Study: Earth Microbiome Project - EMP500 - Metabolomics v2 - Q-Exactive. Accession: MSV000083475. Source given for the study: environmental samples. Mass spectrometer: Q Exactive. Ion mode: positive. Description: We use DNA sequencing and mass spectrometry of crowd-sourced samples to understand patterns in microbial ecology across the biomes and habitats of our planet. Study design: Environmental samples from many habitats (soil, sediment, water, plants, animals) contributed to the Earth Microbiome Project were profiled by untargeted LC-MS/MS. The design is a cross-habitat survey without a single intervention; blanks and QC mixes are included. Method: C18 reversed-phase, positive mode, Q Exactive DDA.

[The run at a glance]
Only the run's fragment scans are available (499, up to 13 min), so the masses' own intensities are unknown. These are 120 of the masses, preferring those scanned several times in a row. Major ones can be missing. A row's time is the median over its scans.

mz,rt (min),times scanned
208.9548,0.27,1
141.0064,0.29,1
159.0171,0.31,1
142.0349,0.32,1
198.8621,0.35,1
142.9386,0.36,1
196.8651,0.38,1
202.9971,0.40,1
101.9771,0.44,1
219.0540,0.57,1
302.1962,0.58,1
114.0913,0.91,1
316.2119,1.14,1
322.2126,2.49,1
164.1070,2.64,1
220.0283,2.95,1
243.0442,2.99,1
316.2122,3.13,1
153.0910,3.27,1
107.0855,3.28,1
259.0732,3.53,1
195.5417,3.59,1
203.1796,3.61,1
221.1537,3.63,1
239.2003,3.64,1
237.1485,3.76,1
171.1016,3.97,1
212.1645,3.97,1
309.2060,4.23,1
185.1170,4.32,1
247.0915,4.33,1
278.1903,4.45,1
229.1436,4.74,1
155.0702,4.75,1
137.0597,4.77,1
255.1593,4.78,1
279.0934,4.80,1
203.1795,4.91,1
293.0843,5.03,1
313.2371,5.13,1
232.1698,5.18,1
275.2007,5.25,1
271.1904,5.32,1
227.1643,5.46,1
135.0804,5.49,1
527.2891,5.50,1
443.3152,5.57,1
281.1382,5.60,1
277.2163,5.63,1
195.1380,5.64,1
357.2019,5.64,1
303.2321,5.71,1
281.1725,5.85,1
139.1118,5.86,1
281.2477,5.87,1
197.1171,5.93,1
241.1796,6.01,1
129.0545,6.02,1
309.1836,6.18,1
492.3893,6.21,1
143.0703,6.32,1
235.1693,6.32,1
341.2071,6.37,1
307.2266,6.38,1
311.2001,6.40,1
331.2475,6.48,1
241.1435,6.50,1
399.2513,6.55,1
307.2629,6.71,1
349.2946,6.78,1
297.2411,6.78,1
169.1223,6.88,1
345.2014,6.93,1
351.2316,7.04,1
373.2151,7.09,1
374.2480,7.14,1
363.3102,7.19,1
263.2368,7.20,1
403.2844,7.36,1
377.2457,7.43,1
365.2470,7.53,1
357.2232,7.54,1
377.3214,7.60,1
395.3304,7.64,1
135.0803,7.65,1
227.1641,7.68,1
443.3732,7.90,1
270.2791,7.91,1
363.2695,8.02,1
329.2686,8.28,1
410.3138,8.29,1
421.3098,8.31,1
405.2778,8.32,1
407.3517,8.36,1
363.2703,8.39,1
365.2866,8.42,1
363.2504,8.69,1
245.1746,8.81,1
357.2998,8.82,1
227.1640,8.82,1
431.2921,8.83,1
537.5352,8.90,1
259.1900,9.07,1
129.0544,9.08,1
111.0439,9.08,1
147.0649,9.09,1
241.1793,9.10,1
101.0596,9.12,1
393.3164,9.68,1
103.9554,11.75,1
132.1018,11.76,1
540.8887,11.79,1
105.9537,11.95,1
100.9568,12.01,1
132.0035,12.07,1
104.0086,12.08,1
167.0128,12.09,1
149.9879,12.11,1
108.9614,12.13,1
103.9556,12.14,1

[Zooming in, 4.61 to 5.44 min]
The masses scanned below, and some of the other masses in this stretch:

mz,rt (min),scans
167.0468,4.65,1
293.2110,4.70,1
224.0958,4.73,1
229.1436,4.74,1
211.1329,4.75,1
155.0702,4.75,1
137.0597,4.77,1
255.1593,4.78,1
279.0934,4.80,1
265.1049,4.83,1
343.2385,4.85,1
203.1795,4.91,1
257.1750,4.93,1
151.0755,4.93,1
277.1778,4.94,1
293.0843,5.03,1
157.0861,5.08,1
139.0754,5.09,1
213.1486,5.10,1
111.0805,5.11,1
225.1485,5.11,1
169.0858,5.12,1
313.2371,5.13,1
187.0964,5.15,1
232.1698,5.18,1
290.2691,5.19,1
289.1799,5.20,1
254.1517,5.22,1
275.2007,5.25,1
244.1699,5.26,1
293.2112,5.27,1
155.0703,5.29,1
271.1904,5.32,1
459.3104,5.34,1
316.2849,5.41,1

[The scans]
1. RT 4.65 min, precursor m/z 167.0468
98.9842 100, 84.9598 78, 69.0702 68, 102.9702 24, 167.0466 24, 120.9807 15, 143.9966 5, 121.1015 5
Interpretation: Neutral losses: C5H8 to 98.9842, H3PO4 to 69.0702. Small ions: 69.0702 C5H9+. No confident formula. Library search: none.

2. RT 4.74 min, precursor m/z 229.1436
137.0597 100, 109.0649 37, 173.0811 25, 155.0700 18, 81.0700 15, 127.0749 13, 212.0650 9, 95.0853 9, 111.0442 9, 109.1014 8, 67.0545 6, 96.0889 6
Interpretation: Likely formula C12H20O4 ([M+H]+, ion C12H21O4+).
Annotated peaks:
  67.0545 C5H7+
  81.0700 C6H9+
  95.0853 C7H11+
  109.0649 C7H9O+
  109.1014 C8H13+
  111.0442 C6H7O2+
  127.0749 C7H11O2+
  155.0700 C8H11O3+ (loss of C4H10O)
  173.0811 C8H13O4+ (loss of C4H8)

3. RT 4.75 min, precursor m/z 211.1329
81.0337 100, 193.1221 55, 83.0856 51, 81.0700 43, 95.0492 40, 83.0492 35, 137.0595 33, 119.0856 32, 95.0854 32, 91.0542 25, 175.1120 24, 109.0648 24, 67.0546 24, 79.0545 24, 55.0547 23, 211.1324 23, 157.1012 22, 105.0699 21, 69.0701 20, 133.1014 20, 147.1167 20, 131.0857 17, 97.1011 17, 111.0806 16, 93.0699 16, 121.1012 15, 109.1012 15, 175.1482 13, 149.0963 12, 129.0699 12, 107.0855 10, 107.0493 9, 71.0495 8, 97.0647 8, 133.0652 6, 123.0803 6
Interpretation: Ion formula C12H19O3+; adduct and structure open.
Annotated peaks:
  55.0547 C4H7+
  67.0546 C5H7+
  69.0701 C5H9+
  71.0495 C4H7O+
  79.0545 C6H7+
  81.0337 C5H5O+
  81.0700 C6H9+
  83.0492 C5H7O+
  83.0856 C6H11+
  91.0542 C7H7+
  93.0699 C7H9+
  95.0492 C6H7O+
  95.0854 C7H11+
  97.0647 C6H9O+
  97.1011 C7H13+
  105.0699 C8H9+
  107.0493 C7H7O+
  107.0855 C8H11+
  109.0648 C7H9O+
  109.1012 C8H13+
  111.0806 C7H11O+
  119.0856 C9H11+ (loss of C3H8O3)
  121.1012 C9H13+ (loss of C3H6O3)
  123.0803 C8H11O+ (loss of C4H8O2)
  129.0699 C10H9+
  131.0857 C10H11+
  133.0652 C9H9O+
  133.1014 C10H13+ (loss of C2H6O3)
  137.0595 C8H9O2+ (loss of C4H10O)
  147.1167 C11H15+ (loss of CH2O2 + H2O)
  149.0963 C10H13O+ (loss of C2H6O2)
  157.1012 C12H13+ (loss of 3 H2O)
  175.1120 C12H15O+ (loss of 2 H2O)
  193.1221 C12H17O2+ (loss of H2O)
  211.1324 precursor
Chance of each structure for C12H18O3 [M+H]+:
  2-furan-octanoic acid, O=C(O)CCCCCCCc1ccco1, p=29%
  other, p=71%

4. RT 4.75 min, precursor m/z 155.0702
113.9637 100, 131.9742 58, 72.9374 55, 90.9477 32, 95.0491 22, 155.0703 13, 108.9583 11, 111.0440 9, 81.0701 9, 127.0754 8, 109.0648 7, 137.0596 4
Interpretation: Ion formula C8H11O3+; adduct and structure open. Some main peaks are unassigned, so the spectrum may be mixed.

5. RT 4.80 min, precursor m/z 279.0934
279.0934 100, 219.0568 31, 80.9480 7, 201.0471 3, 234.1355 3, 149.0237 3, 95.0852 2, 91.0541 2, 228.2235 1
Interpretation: Tentative composition C18H16OP+.

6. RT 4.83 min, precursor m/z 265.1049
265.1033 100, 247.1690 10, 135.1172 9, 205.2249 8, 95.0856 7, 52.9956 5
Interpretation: Tentative composition C12H18NaO5+. This scan alone may not settle the call.

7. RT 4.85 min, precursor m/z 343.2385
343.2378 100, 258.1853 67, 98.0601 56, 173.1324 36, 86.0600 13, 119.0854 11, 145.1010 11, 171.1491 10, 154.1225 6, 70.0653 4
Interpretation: Ranked ion formulas (unconfirmed): C21H31N2O2+ 0.84. If right, neutral C21H30N2O2, [M+H]+. If C21H31N2O2+: assigned ions: 258.1853 C17H24NO+, 173.1324 C13H17+, 171.1491 C9H19N2O+, 154.1225 C9H16NO+, 145.1010 C11H13+, 119.0854 C9H11+, 98.0601 C5H8NO+, 86.0600 C4H8NO+, 70.0653 C4H8N+. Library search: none.

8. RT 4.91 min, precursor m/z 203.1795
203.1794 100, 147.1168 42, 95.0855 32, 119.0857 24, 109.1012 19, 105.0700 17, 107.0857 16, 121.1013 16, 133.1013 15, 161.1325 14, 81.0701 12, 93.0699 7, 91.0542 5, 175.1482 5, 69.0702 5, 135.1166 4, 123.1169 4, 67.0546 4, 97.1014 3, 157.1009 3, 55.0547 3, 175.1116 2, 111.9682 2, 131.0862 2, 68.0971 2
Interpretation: Ion formula C15H23+; adduct and structure open.
Annotated peaks:
  55.0547 C4H7+
  67.0546 C5H7+
  69.0702 C5H9+
  81.0701 C6H9+
  91.0542 C7H7+
  93.0699 C7H9+
  95.0855 C7H11+
  97.1014 C7H13+
  105.0700 C8H9+ (loss of C7H14)
  107.0857 C8H11+ (loss of C7H12)
  109.1012 C8H13+ (loss of C7H10)
  119.0857 C9H11+ (loss of C6H12)
  121.1013 C9H13+ (loss of C6H10)
  123.1169 C9H15+ (loss of C6H8)
  131.0862 C10H11+ (loss of C5H12)
  133.1013 C10H13+ (loss of C5H10)
  135.1166 C10H15+ (loss of C5H8)
  147.1168 C11H15+ (loss of C4H8)
  161.1325 C12H17+ (loss of C3H6)
  175.1482 C13H19+ (loss of C2H4)
  203.1794 precursor

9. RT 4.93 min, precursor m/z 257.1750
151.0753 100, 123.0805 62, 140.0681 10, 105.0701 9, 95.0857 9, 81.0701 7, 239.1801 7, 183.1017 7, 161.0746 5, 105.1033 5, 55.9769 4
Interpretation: Likely formula C14H24O4 ([M+H]+, ion C14H25O4+). Some main peaks are unassigned, so the spectrum may be mixed.

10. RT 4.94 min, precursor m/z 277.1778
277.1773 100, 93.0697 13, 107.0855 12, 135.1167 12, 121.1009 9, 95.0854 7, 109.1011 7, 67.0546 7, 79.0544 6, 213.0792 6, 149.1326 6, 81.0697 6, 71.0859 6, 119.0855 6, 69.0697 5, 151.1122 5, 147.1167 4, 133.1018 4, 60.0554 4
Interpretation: Tentative composition C15H26NaO3+.
Annotated peaks:
  67.0546 C5H7+
  69.0697 C5H9+
  71.0859 C5H11+
  79.0544 C6H7+
  81.0697 C6H9+
  93.0697 C7H9+
  95.0854 C7H11+
  107.0855 C8H11+
  109.1011 C8H13+
  119.0855 C9H11+
  121.1009 C9H13+
  133.1018 C10H13+
  135.1167 C10H15+
  147.1167 C11H15+
  149.1326 C11H17+
  151.1122 C10H15O+
  277.1773 precursor

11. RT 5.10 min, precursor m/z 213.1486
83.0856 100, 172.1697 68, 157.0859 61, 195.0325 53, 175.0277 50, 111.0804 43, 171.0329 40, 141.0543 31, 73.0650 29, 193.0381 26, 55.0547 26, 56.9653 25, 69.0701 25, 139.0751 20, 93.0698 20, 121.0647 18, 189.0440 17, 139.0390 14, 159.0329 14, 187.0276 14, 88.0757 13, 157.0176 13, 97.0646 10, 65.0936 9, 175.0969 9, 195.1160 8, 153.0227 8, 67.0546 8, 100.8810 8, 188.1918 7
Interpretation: Ion formula C12H21O3+; adduct and structure open. This scan alone may not settle the call.

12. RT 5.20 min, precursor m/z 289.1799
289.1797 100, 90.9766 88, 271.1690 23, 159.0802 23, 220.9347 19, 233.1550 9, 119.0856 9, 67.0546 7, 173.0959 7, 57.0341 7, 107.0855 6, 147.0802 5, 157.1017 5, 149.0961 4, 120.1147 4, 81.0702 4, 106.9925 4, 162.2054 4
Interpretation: Ion formula C18H25O3+; adduct and structure open. This scan alone may not settle the call.

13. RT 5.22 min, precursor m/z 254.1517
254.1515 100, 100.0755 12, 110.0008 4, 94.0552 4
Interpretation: Tentative composition C15H21NNaO+.
Annotated peaks:
  100.0755 C5H10NO+
  254.1515 precursor

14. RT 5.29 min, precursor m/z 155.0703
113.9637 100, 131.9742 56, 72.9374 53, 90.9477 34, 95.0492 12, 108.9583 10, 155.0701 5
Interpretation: Ion formula C8H11O3+; adduct and structure open. Some main peaks are unassigned, so the spectrum may be mixed.

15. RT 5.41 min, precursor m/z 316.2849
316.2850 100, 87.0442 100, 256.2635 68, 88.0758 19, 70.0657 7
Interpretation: Tentatively 2-[dodecyl(2-hydroxyethyl)amino]ethyl acetate, CCCCCCCCCCCCN(CCO)CCOC(C)=O or a related isomer (C18H37NO3, [M+H]+).
Annotated peaks:
  70.0657 C4H8N+
  87.0442 C4H7O2+
  88.0758 C4H10NO+
  256.2635 C16H34NO+ (loss of C2H4O2)
  316.2850 precursor
Chance of each structure for C18H37NO3 [M+H]+:
  2-[dodecyl(2-hydroxyethyl)amino]ethyl acetate, CCCCCCCCCCCCN(CCO)CCOC(C)=O, p=35%
  other, p=65%

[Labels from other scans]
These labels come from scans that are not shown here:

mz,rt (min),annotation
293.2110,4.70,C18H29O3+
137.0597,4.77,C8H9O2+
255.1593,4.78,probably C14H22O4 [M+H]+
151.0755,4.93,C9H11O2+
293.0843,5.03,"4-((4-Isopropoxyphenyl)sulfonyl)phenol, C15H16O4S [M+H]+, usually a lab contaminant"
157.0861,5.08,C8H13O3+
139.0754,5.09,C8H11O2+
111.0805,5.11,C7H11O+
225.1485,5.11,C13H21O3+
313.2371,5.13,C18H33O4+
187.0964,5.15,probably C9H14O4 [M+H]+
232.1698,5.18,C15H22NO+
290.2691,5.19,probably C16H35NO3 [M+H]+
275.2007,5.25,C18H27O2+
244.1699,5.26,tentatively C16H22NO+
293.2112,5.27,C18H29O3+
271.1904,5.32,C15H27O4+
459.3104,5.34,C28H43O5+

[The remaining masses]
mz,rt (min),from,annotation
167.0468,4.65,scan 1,unknown
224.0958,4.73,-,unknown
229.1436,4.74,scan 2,probably C12H20O4 [M+H]+
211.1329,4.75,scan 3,C12H19O3+
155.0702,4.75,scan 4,probably C8H11O3+ (the spectrum may be mixed)
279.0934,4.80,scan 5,tentatively C18H16OP+
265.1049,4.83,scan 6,tentatively C12H18NaO5+
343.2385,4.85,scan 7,unknown
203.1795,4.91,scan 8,C15H23+
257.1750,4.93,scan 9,probably C14H24O4 [M+H]+ (the spectrum may be mixed)
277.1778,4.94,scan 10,tentatively C15H26NaO3+
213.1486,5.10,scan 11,probably C12H21O3+
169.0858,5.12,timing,probably [M+H-H2O]+ of the molecule that gives 187.0964 (C9H14O4)
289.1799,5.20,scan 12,probably C18H25O3+
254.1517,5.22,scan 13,tentatively C15H21NNaO+
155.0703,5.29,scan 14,probably C8H11O3+ (the spectrum may be mixed)
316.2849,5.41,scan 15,"tentatively 2-[dodecyl(2-hydroxyethyl)amino]ethyl acetate or an isomer, C18H37NO3 [M+H]+, usually a lab contaminant"

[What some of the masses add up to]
- At 5.15 min, 2 masses probably come from one molecule, C9H14O4: 187.0964 [M+H]+ and 169.0858 [M+H-H2O]+.